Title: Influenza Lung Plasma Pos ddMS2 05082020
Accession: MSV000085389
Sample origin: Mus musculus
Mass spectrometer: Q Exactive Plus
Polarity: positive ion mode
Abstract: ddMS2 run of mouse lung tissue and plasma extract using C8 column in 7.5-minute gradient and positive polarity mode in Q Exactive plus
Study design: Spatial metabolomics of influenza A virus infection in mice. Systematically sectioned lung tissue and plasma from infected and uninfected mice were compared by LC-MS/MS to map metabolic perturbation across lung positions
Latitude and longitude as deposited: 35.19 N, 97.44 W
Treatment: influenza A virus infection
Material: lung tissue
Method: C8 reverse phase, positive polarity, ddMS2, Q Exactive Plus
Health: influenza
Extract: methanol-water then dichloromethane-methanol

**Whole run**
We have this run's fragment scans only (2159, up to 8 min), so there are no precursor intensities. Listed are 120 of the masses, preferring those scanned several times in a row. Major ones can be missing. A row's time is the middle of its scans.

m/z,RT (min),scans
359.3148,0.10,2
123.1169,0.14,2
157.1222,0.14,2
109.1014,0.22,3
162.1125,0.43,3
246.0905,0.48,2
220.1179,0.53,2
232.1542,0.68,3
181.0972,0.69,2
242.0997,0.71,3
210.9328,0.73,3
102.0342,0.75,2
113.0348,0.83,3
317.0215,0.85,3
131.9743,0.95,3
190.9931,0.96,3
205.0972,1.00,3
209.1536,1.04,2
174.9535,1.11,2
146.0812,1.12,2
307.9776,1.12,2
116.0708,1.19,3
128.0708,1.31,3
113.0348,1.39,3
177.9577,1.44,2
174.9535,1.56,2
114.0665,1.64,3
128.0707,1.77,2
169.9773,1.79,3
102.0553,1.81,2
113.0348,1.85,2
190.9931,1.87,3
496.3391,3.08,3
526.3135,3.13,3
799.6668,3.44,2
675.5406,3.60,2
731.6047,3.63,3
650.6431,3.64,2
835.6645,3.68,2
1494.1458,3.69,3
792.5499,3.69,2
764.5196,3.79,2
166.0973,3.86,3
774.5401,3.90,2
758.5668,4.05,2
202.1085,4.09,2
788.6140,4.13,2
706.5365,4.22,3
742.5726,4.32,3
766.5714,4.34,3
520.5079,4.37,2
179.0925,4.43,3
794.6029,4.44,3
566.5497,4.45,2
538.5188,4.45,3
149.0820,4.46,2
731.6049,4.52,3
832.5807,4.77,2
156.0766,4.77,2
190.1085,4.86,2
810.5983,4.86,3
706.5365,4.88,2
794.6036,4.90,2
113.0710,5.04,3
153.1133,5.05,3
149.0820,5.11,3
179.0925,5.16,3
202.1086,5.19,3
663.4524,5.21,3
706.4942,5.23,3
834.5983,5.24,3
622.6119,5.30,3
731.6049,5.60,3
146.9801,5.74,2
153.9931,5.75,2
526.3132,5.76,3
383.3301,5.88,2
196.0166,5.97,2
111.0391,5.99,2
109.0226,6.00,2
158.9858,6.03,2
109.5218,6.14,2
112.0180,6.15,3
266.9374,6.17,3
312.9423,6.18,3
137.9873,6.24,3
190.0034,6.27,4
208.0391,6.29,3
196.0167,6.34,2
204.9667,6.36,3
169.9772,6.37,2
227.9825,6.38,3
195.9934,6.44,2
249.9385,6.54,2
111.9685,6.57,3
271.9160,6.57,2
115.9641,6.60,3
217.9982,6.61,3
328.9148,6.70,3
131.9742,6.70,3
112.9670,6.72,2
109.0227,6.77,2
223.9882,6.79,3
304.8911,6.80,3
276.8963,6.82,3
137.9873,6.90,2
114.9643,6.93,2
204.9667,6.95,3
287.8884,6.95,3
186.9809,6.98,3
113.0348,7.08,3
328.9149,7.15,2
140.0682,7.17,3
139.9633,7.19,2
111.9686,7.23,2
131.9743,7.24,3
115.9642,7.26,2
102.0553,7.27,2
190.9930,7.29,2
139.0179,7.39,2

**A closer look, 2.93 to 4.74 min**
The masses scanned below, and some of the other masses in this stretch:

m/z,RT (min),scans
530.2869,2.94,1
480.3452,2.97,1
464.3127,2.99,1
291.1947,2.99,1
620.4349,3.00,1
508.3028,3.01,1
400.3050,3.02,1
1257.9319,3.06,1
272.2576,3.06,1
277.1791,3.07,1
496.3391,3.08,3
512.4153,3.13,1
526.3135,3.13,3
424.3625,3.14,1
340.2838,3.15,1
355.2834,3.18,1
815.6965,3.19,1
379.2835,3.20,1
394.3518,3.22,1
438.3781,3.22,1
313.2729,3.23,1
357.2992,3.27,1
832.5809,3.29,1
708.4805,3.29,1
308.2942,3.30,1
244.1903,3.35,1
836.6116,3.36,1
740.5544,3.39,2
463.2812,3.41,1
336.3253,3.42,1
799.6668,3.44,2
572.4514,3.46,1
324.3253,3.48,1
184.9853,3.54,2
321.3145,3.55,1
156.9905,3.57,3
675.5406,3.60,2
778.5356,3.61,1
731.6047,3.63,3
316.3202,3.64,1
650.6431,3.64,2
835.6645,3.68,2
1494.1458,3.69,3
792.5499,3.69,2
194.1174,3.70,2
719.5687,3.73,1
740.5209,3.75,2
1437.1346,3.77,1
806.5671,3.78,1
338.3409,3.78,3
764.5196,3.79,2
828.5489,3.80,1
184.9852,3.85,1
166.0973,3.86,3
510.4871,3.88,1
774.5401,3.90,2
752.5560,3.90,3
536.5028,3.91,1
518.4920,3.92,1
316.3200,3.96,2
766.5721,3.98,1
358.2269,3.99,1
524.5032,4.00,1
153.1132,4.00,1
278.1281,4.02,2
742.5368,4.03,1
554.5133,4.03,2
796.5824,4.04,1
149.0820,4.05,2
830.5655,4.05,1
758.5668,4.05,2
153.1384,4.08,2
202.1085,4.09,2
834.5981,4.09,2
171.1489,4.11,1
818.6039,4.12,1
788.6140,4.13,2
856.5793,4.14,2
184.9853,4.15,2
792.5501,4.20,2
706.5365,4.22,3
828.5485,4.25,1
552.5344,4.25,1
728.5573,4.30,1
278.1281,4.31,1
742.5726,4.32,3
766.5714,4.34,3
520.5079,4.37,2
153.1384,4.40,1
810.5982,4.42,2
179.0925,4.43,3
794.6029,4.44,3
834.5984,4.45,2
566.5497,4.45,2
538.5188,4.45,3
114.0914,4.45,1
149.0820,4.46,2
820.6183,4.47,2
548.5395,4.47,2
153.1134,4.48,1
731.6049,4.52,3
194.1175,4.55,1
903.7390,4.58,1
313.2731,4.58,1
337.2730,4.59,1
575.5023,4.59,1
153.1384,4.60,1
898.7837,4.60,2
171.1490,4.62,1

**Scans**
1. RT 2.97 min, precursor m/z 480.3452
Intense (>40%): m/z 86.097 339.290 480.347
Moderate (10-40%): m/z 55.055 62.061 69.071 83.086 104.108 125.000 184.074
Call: Likely the lipid LPC O-16:1 (C24H50NO6P, [M+H]+).
Assigned peaks:
- 480.347 C24H51NO6P+ (precursor)
- 339.290 C21H39O3+
- 184.074 C5H15NO4P+
- 125.000 C2H6O4P+
- 104.108 C5H14NO+
- 86.097 C5H12N+
- 83.086 C6H11+
- 69.071 C5H9+
- 62.061 C2H8NO+
- 55.055 C4H7+

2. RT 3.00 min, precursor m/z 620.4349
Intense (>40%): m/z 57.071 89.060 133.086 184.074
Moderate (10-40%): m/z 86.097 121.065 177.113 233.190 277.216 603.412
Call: Level 4: C32H62NO10+.
Assigned peaks:
- 603.412 C32H59O10+ (loss of NH3)
- 277.216 C18H29O2+
- 233.190 C16H25O+
- 177.113 C8H17O4+
- 133.086 C6H13O3+
- 121.065 C8H9O+
- 89.060 C4H9O2+
- 57.071 C4H9+

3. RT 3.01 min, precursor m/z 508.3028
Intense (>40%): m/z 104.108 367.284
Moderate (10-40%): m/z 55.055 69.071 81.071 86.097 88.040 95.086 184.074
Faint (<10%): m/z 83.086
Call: Composition C24H47NO8P+; not identified further.
Assigned peaks:
- 367.284 C22H39O4+
- 184.074 C5H15NO4P+
- 104.108 C5H14NO+
- 95.086 C7H11+
- 88.040 C3H6NO2+
- 86.097 C5H12N+
- 83.086 C6H11+
- 81.071 C6H9+
- 69.071 C5H9+
- 55.055 C4H7+

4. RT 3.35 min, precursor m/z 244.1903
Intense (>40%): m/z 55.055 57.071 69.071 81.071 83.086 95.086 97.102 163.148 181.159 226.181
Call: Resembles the [M+H]+ spectrum of Brassylic acid (O=C(O)CCCCCCCCCCCC(=O)O, m/z 245.1747); the precursor differs by +HN -O. 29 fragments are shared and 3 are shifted. Likely C13H25NO3, observed as [M+H]+. Reads as O replaced by NH (such as acid to amide). The formula is firmer than the structure.
Assigned peaks:
- 226.181 C13H24NO2+ (loss of H2O)
- 181.159 C12H21O+ (loss of CH5NO2)
- 163.148 C12H19+
- 97.102 C7H13+
- 95.086 C7H11+
- 83.086 C6H11+
- 81.071 C6H9+
- 69.071 C5H9+
- 57.071 C4H9+
- 55.055 C4H7+

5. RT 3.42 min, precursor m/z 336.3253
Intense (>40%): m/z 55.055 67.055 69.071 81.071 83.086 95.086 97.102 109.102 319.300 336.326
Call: Composition C22H42NO+; not identified further.
Assigned peaks:
- 336.326 C22H42NO+ (precursor)
- 319.300 C22H39O+ (loss of NH3)
- 109.102 C8H13+
- 97.102 C7H13+
- 95.086 C7H11+
- 83.086 C6H11+
- 81.071 C6H9+
- 69.071 C5H9+
- 67.055 C5H7+
- 55.055 C4H7+

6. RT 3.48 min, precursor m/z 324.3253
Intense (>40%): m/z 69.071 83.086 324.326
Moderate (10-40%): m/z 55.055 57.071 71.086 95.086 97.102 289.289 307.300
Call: Composition C21H42NO+; not identified further. Likely class: Fatty Acyls.
Assigned peaks:
- 324.326 C21H42NO+ (precursor)
- 307.300 C21H39O+ (loss of NH3)
- 289.289 C21H37+ (loss of H2O + NH3)
- 97.102 C7H13+
- 95.086 C7H11+
- 83.086 C6H11+
- 71.086 C5H11+
- 69.071 C5H9+
- 57.071 C4H9+
- 55.055 C4H7+

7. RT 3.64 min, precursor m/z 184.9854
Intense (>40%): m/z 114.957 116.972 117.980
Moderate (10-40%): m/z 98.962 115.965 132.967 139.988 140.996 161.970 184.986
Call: Likely inorganic or metal-containing ion.

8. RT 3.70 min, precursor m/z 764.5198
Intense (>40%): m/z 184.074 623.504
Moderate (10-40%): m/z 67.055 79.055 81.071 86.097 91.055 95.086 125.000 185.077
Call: Ion formula probably C43H75NO8P+. Likely class: Glycerophospholipids.
Assigned peaks:
- 184.074 C5H15NO4P+
- 125.000 C2H6O4P+
- 95.086 C7H11+
- 91.055 C7H7+
- 86.097 C5H12N+
- 81.071 C6H9+
- 79.055 C6H7+
- 67.055 C5H7+

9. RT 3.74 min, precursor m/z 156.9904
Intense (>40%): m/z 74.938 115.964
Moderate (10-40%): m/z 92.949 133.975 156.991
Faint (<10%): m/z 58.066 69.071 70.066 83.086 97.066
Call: Likely inorganic or metal-containing ion.

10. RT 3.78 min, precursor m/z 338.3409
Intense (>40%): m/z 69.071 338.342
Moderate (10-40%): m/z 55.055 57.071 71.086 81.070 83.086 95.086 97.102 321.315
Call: C22H44NO+; most likely C22H43NO as [M+H]+. No structure assigned. Likely class: Fatty Acyls.
Assigned peaks:
- 338.342 C22H44NO+ (precursor)
- 321.315 C22H41O+ (loss of NH3)
- 97.102 C7H13+
- 95.086 C7H11+
- 83.086 C6H11+
- 81.070 C6H9+
- 71.086 C5H11+
- 69.071 C5H9+
- 57.071 C4H9+
- 55.055 C4H7+

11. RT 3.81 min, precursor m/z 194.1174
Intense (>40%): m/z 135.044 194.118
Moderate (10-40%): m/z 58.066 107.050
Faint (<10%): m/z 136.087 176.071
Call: C11H16NO2+; most likely C11H16NO2 as [M]+. No structure assigned.
Assigned peaks:
- 194.118 C11H16NO2+ (precursor)
- 135.044 C8H7O2+ (loss of C3H9N)
- 107.050 C7H7O+ (loss of C4H9NO)
- 58.066 C3H8N+
Possible structures for C11H16NO2 [M]+ (probability):
- (4-carboxyphenyl)methyl-trimethylazanium, C[N+](C)(C)Cc1ccc(C(=O)O)cc1 57%
- (3-carboxyphenyl)methyl-trimethylazanium, C[N+](C)(C)Cc1cccc(C(=O)O)c1 6%
- not listed 37%

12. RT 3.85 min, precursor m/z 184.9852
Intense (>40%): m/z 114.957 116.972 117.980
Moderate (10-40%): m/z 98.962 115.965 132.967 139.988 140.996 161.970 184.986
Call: Likely inorganic or metal-containing ion.

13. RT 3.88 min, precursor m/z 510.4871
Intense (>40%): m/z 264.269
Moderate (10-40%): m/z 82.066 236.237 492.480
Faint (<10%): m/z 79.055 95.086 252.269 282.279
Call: Fragments are those of a ceramide. Mass fits Cer 18:1;O2/14:0, C32H63NO3, as [M+H]+.
Assigned peaks:
- 492.480 C32H62NO2+ (loss of H2O)
- 282.279 C18H36NO+
- 264.269 C18H34N+
- 252.269 C17H34N+
- 236.237 C16H30N+
- 95.086 C7H11+
- 82.066 C5H8N+
- 79.055 C6H7+

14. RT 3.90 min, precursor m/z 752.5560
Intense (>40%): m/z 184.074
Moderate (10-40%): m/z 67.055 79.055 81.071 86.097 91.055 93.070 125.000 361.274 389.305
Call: Ion formula probably C43H79NO7P+. Likely class: Glycerophospholipids.
Assigned peaks:
- 361.274 C23H37O3+
- 184.074 C5H15NO4P+
- 125.000 C2H6O4P+
- 93.070 C7H9+
- 91.055 C7H7+
- 86.097 C5H12N+
- 81.071 C6H9+
- 79.055 C6H7+
- 67.055 C5H7+

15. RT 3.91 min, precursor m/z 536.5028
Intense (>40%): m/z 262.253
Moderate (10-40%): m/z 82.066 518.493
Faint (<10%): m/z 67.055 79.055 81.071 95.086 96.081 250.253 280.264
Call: Tentatively the lipid Cer 34:2;O2 (C34H65NO3, [M+H]+).
Assigned peaks:
- 518.493 C34H64NO2+ (loss of H2O)
- 280.264 C18H34NO+
- 262.253 C18H32N+
- 250.253 C17H32N+
- 96.081 C6H10N+
- 95.086 C7H11+
- 82.066 C5H8N+
- 81.071 C6H9+
- 79.055 C6H7+
- 67.055 C5H7+

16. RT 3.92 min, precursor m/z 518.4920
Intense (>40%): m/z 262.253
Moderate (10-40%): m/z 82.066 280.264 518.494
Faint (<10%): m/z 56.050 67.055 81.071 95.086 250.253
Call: Appears at about the same time as scan 15, and together they fit one molecule, C34H65NO3, as [M+H]+ there and [M+H-H2O]+ here. The ion is then C34H64NO2+.
Assigned peaks:
- 518.494 C34H64NO2+ (precursor)
- 280.264 C18H34NO+
- 262.253 C18H32N+
- 250.253 C17H32N+
- 95.086 C7H11+
- 82.066 C5H8N+
- 81.071 C6H9+
- 67.055 C5H7+
- 56.050 C3H6N+

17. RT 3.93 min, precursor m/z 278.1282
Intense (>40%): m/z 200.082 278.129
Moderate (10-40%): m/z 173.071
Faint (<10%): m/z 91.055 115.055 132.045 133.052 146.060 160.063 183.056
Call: Likely Coelenteramine, Nc1ncc(-c2ccc(O)cc2)nc1Cc1ccccc1 (C17H15N3O, [M+H]+). Likely class: Phenols.
Assigned peaks:
- 278.129 C17H16N3O+ (precursor)
- 200.082 C11H10N3O+ (loss of C6H6)
- 183.056 C11H7N2O+ (loss of C6H9N)
- 173.071 C10H9N2O+
- 146.060 C9H8NO+
- 133.052 C8H7NO+•
- 132.045 C8H6NO+
- 115.055 C9H7+
- 91.055 C7H7+ benzyl/tropylium
Possible structures for C17H15N3O [M+H]+ (probability):
- Coelenteramine, Nc1ncc(-c2ccc(O)cc2)nc1Cc1ccccc1 74%
- not listed 26%

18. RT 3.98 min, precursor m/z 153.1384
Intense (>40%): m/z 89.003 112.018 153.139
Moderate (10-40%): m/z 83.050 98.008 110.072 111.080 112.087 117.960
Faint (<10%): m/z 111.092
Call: Composition C9H17N2+; not identified further. This ion alone may not settle the call. Some main peaks are unassigned, so the spectrum may be mixed.

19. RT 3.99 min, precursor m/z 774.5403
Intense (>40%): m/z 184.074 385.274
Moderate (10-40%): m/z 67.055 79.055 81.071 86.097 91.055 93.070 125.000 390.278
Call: Ion formula probably C45H77NO7P+. Likely class: Glycerophospholipids. A better scan would help confirm this.
Assigned peaks:
- 390.278 C20H41NO4P+
- 184.074 C5H15NO4P+
- 125.000 C2H6O4P+
- 93.070 C7H9+
- 91.055 C7H7+
- 86.097 C5H12N+
- 81.071 C6H9+
- 79.055 C6H7+
- 67.055 C5H7+

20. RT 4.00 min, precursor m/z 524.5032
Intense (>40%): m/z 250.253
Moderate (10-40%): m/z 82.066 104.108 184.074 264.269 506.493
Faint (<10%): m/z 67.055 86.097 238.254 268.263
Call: C33H66NO3+; most likely C33H65NO3 as [M+H]+. No structure assigned.
Assigned peaks:
- 506.493 C33H64NO2+ (loss of H2O)
- 264.269 C18H34N+
- 250.253 C17H32N+
- 238.254 C16H32N+
- 104.108 C5H14NO+
- 86.097 C5H12N+
- 82.066 C5H8N+
- 67.055 C5H7+

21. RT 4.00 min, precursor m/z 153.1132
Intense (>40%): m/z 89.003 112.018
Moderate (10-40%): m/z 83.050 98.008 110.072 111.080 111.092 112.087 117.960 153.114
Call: Ion formula probably C7H13N4+.

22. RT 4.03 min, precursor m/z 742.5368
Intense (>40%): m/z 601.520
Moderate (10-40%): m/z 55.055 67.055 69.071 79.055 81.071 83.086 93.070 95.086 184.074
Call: Composition C41H77NO8P+; not identified further. Likely class: Glycerophospholipids.
Assigned peaks:
- 601.520 C39H69O4+
- 184.074 C5H15NO4P+
- 95.086 C7H11+
- 93.070 C7H9+
- 83.086 C6H11+
- 81.071 C6H9+
- 79.055 C6H7+
- 69.071 C5H9+
- 67.055 C5H7+
- 55.055 C4H7+

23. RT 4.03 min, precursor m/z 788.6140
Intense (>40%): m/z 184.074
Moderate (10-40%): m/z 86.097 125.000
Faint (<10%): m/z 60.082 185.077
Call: Lipid PC 36:1 (C44H86NO8P, [M+H]+); chains and positions are not fixed.
Assigned peaks:
- 184.074 C5H15NO4P+
- 125.000 C2H6O4P+
- 86.097 C5H12N+
- 60.082 C3H10N+

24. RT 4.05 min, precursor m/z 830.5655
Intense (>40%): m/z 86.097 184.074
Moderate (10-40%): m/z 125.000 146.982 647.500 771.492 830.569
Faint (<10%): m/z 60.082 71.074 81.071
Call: Composition C46H82NNaO8P+; not identified further. Likely class: Glycerophospholipids.
Assigned peaks:
- 830.569 C46H82NNaO8P+ (precursor)
- 146.982 C2H5NaO4P+
- 86.097 C5H12N+
- 81.071 C6H9+
- 60.082 C3H10N+

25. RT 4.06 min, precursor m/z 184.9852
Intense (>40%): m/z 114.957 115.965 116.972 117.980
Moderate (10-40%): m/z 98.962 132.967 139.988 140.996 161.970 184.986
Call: Likely inorganic or metal-containing ion.

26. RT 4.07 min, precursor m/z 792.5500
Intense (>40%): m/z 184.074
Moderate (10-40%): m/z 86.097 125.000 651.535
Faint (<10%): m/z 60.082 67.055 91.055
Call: Ion formula probably C45H79NO8P+. Likely class: Glycerophospholipids.
Assigned peaks:
- 184.074 C5H15NO4P+
- 125.000 C2H6O4P+
- 91.055 C7H7+
- 86.097 C5H12N+
- 67.055 C5H7+
- 60.082 C3H10N+

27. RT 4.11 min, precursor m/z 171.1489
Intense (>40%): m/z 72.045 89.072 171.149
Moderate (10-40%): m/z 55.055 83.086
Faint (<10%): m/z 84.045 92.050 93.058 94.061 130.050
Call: C9H19N2O+; most likely C9H18N2O as [M+H]+. No structure assigned.
Assigned peaks:
- 171.149 C9H19N2O+ (precursor)
- 92.050 C6H6N+
- 89.072 C3H9N2O+ (loss of C6H10)
- 84.045 C4H6NO+ (loss of C5H13N)
- 83.086 C6H11+ (loss of C3H8N2O)
- 72.045 C3H6NO+ (loss of C6H13N)
- 55.055 C4H7+
Possible structures for C9H18N2O [M+H]+ (probability):
- 3-Cyclohexyl-1,1-dimethylurea, CN(C)C(=O)NC1CCCCC1 27%
- not listed 73%

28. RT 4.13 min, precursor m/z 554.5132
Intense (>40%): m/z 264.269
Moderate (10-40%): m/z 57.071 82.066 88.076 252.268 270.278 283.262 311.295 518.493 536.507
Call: C34H68NO4+; most likely C34H67NO4 as [M+H]+. No structure assigned.
Assigned peaks:
- 536.507 C34H66NO3+ (loss of H2O)
- 311.295 C20H39O2+
- 264.269 C18H34N+
- 88.076 C4H10NO+
- 82.066 C5H8N+
- 57.071 C4H9+

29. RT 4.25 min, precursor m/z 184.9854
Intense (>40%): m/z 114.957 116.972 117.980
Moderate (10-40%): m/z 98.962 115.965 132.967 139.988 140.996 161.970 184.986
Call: Likely inorganic or metal-containing ion.

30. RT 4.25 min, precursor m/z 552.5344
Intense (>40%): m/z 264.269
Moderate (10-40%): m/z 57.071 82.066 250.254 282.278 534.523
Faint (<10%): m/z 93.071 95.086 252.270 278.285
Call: C35H70NO3+; most likely C35H69NO3 as [M+H]+. No structure assigned. Likely class: Sphingolipids.
Assigned peaks:
- 278.285 C19H36N+
- 264.269 C18H34N+
- 252.270 C17H34N+
- 250.254 C17H32N+
- 95.086 C7H11+
- 93.071 C7H9+
- 82.066 C5H8N+
- 57.071 C4H9+

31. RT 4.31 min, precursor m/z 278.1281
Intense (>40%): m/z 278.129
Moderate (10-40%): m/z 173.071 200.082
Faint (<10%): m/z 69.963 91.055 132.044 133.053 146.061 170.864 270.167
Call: Likely Coelenteramine, Nc1ncc(-c2ccc(O)cc2)nc1Cc1ccccc1 (C17H15N3O, [M+H]+). Likely class: Phenols.
Assigned peaks:
- 278.129 C17H16N3O+ (precursor)
- 200.082 C11H10N3O+ (loss of C6H6)
- 173.071 C10H9N2O+
- 146.061 C9H8NO+
- 133.053 C8H7NO+•
- 132.044 C8H6NO+
- 91.055 C7H7+ benzyl/tropylium
Possible structures for C17H15N3O [M+H]+ (probability):
- Coelenteramine, Nc1ncc(-c2ccc(O)cc2)nc1Cc1ccccc1 71%
- not listed 29%

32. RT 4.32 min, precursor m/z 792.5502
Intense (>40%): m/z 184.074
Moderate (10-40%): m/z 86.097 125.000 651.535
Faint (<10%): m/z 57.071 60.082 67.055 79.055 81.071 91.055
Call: Ion formula probably C45H79NO8P+. Likely class: Glycerophospholipids.
Assigned peaks:
- 184.074 C5H15NO4P+
- 125.000 C2H6O4P+
- 91.055 C7H7+
- 86.097 C5H12N+
- 81.071 C6H9+
- 79.055 C6H7+
- 67.055 C5H7+
- 60.082 C3H10N+
- 57.071 C4H9+

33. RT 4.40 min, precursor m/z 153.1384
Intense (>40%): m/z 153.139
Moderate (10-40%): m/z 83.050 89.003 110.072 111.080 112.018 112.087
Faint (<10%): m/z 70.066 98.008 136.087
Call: Composition C9H17N2+; not identified further. This ion alone may not settle the call.

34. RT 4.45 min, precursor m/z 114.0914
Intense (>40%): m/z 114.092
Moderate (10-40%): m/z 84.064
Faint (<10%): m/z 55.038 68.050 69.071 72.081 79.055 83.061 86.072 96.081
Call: Composition C6H12NO+; not identified further.
Assigned peaks:
- 114.092 C6H12NO+ (precursor)
- 96.081 C6H10N+ (loss of H2O)
- 79.055 C6H7+ (loss of H2O + NH3)
- 72.081 C4H10N+ (loss of C2H2O)
- 69.071 C5H9+ (loss of CH3NO)
- 68.050 C4H6N+ (loss of C2H6O)

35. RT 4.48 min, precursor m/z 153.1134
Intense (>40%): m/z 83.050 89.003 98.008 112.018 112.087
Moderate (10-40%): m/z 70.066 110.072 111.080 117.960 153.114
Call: Ion formula probably C7H13N4+.

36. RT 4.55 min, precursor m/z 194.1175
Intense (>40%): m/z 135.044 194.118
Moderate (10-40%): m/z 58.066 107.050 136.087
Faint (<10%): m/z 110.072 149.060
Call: C11H16NO2+; most likely C11H16NO2 as [M]+. No structure assigned.
Assigned peaks:
- 194.118 C11H16NO2+ (precursor)
- 149.060 C9H9O2+ (loss of C2H7N)
- 135.044 C8H7O2+ (loss of C3H9N)
- 107.050 C7H7O+ (loss of C4H9NO)
- 58.066 C3H8N+
Possible structures for C11H16NO2 [M]+ (probability):
- (4-carboxyphenyl)methyl-trimethylazanium, C[N+](C)(C)Cc1ccc(C(=O)O)cc1 57%
- (3-carboxyphenyl)methyl-trimethylazanium, C[N+](C)(C)Cc1cccc(C(=O)O)c1 6%
- not listed 37%

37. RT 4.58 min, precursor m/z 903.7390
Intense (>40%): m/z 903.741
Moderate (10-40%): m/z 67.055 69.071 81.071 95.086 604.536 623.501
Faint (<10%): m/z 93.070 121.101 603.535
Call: By mass alone: 121.101 C9H13+, 95.086 C7H11+, 93.070 C7H9+, 81.071 C6H9+, 69.071 C5H9+, 67.055 C5H7+.

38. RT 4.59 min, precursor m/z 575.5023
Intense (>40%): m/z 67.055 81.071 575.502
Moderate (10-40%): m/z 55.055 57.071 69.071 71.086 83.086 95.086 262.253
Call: Level 4: C37H67O4+.
Assigned peaks:
- 575.502 C37H67O4+ (precursor)
- 95.086 C7H11+
- 83.086 C6H11+
- 81.071 C6H9+
- 71.086 C5H11+
- 69.071 C5H9+
- 67.055 C5H7+
- 57.071 C4H9+
- 55.055 C4H7+

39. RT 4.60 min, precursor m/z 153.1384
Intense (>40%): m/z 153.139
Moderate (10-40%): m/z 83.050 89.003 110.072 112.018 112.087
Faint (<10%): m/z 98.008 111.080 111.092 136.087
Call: Composition C9H17N2+; not identified further. This ion alone may not settle the call.

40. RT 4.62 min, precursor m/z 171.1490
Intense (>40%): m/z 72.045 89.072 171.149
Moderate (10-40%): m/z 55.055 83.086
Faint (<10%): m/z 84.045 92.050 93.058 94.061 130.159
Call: C9H19N2O+; most likely C9H18N2O as [M+H]+. No structure assigned.
Assigned peaks:
- 171.149 C9H19N2O+ (precursor)
- 92.050 C6H6N+
- 89.072 C3H9N2O+ (loss of C6H10)
- 84.045 C4H6NO+ (loss of C5H13N)
- 83.086 C6H11+ (loss of C3H8N2O)
- 72.045 C3H6NO+ (loss of C6H13N)
- 55.055 C4H7+
Possible structures for C9H18N2O [M+H]+ (probability):
- 3-Cyclohexyl-1,1-dimethylurea, CN(C)C(=O)NC1CCCCC1 27%
- not listed 73%

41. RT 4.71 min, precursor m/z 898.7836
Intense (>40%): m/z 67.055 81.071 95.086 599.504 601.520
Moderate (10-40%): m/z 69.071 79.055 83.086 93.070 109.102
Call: [M+NH4]+ of TG 54:5, C57H100O6 (rule-based lipid annotation). Only the total of carbons and double bonds is known.
Assigned peaks:
- 601.520 C39H69O4+
- 599.504 C39H67O4+
- 109.102 C8H13+
- 95.086 C7H11+
- 93.070 C7H9+
- 83.086 C6H11+
- 81.071 C6H9+
- 79.055 C6H7+
- 69.071 C5H9+
- 67.055 C5H7+

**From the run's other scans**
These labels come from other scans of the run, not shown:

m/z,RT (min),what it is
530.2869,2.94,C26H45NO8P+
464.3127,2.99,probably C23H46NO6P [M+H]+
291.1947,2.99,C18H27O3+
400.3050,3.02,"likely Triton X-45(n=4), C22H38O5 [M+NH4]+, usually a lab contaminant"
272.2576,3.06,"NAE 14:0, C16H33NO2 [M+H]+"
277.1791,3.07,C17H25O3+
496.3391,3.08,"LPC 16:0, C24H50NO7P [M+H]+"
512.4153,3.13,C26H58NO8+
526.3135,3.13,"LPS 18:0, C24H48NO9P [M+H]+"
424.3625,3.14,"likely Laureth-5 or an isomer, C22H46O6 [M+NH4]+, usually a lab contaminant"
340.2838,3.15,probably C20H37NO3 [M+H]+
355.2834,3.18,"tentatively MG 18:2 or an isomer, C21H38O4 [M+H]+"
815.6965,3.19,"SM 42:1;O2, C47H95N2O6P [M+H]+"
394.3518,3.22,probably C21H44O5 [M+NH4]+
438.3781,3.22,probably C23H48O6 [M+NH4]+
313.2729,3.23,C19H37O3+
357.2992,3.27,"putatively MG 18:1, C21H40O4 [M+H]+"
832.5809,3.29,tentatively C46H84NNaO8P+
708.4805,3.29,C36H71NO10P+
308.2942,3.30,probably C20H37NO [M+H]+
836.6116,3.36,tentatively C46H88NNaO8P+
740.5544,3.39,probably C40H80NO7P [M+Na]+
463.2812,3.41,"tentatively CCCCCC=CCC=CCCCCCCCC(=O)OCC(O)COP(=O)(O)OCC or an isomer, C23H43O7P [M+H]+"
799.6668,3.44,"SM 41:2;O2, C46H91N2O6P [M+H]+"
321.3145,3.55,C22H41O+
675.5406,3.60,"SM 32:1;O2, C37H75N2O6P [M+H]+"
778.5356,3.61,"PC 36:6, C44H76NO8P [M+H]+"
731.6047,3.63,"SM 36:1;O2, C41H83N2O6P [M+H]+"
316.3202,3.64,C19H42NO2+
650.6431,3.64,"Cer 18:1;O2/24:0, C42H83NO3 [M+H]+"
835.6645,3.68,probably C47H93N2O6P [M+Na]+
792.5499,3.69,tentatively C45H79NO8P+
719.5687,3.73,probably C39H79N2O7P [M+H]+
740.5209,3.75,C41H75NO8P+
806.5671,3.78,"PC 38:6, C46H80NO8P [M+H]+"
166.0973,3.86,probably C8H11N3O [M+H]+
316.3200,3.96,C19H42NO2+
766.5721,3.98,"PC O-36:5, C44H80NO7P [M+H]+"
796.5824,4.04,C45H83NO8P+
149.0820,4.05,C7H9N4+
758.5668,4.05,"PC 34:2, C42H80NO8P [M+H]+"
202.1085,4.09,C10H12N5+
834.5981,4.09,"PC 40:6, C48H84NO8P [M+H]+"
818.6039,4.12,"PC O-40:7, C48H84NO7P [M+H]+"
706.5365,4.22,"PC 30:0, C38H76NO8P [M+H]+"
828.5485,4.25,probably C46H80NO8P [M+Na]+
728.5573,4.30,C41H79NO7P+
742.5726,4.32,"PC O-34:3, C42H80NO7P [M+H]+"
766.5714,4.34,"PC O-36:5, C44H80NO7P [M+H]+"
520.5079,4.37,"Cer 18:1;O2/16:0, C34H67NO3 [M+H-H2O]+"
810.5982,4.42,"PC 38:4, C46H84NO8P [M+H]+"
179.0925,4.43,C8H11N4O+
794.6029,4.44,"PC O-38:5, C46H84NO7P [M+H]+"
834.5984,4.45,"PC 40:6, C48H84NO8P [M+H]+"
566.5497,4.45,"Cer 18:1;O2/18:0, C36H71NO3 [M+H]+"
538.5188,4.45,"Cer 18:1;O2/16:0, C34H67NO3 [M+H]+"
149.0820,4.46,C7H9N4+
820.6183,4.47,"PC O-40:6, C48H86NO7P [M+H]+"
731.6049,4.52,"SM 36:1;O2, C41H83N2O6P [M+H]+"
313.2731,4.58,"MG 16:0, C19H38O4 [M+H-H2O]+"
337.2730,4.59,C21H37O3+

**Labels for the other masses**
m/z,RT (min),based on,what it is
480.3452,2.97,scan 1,"likely LPC O-16:1, C24H50NO6P [M+H]+"
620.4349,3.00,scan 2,"C32H62NO10+, in a PEG-type series, so probably a contaminant"
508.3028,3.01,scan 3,C24H47NO8P+
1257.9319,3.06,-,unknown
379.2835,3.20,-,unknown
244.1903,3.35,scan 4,probably C13H25NO3 [M+H]+
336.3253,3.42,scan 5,C22H42NO+
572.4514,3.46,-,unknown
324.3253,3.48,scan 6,C21H42NO+
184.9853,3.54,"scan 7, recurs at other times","probably an inorganic or metal-containing ion (perhaps background, or a peak's tail)"
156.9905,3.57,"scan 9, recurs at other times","probably an inorganic or metal-containing ion (perhaps background, or a peak's tail)"
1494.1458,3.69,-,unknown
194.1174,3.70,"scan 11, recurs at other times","probably C11H16NO2 [M]+ (perhaps background, or a peak's tail)"
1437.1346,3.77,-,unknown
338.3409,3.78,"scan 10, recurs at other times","probably C22H43NO [M+H]+ (perhaps background, or a peak's tail)"
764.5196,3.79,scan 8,tentatively C43H75NO8P+
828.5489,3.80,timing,probably [M+Na]+ of the molecule that gives 806.5671 (PC 38:6)
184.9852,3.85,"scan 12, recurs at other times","probably an inorganic or metal-containing ion (perhaps background, or a peak's tail)"
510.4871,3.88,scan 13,"Cer 18:1;O2/14:0, C32H63NO3 [M+H]+"
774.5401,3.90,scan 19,tentatively C45H77NO7P+
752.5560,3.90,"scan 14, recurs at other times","tentatively C43H79NO7P+ (perhaps background, or a peak's tail)"
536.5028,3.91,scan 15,"tentatively Cer 34:2;O2, C34H65NO3 [M+H]+"
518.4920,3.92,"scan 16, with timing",probably [M+H-H2O]+ of the molecule that gives 536.5028 (tentatively Cer 34:2;O2)
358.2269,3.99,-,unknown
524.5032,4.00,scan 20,probably C33H65NO3 [M+H]+
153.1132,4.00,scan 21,tentatively C7H13N4+
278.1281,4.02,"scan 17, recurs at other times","likely Coelenteramine, C17H15N3O [M+H]+ (perhaps background, or a peak's tail)"
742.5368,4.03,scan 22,C41H77NO8P+
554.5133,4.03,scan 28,probably C34H67NO4 [M+H]+
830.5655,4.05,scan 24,C46H82NNaO8P+
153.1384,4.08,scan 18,probably C9H17N2+ (the spectrum may be mixed)
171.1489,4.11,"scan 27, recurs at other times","probably C9H18N2O [M+H]+ (perhaps background, or a peak's tail)"
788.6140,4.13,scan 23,"PC 36:1, C44H86NO8P [M+H]+"
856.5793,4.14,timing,probably [M+Na]+ of the molecule that gives 834.5981 (PC 40:6)
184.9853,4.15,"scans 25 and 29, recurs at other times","probably an inorganic or metal-containing ion (perhaps background, or a peak's tail)"
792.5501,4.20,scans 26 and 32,tentatively C45H79NO8P+
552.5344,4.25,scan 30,probably C35H69NO3 [M+H]+
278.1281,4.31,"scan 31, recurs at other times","likely Coelenteramine, C17H15N3O [M+H]+ (perhaps background, or a peak's tail)"
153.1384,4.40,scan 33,probably C9H17N2+
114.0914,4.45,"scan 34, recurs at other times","C6H12NO+ (perhaps background, or a peak's tail)"
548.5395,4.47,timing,probably [M+H-H2O]+ of the molecule that gives 566.5497 (Cer 18:1;O2/18:0)
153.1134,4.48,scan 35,tentatively C7H13N4+
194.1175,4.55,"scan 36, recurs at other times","probably C11H16NO2 [M]+ (perhaps background, or a peak's tail)"
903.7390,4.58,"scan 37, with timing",probably [M+Na]+ of the molecule that gives 898.7837 (TG 54:5)
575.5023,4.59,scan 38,C37H67O4+
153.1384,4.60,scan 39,probably C9H17N2+
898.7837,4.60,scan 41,"TG 54:5, C57H100O6 [M+NH4]+"
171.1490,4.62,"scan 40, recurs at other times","probably C9H18N2O [M+H]+ (perhaps background, or a peak's tail)"

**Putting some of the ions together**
- At 3.78 min, 2 masses probably come from one molecule, PC 38:6 (C46H80NO8P): 806.5671 [M+H]+ and 828.5489 [M+Na]+.
- At 3.91 min, 2 masses probably come from one molecule, tentatively Cer 34:2;O2 (C34H65NO3): 536.5028 [M+H]+ and 518.4920 [M+H-H2O]+.
- At 4.09 min, 2 masses probably come from one molecule, PC 40:6 (C48H84NO8P): 834.5981 [M+H]+ and 856.5793 [M+Na]+.
- At 4.45 min, 2 masses probably come from one molecule, Cer 18:1;O2/18:0 (C36H71NO3): 566.5497 [M+H]+ and 548.5395 [M+H-H2O]+.
- At 4.60 min, 2 masses probably come from one molecule, TG 54:5 (C57H100O6): 898.7837 [M+NH4]+ and 903.7390 [M+Na]+.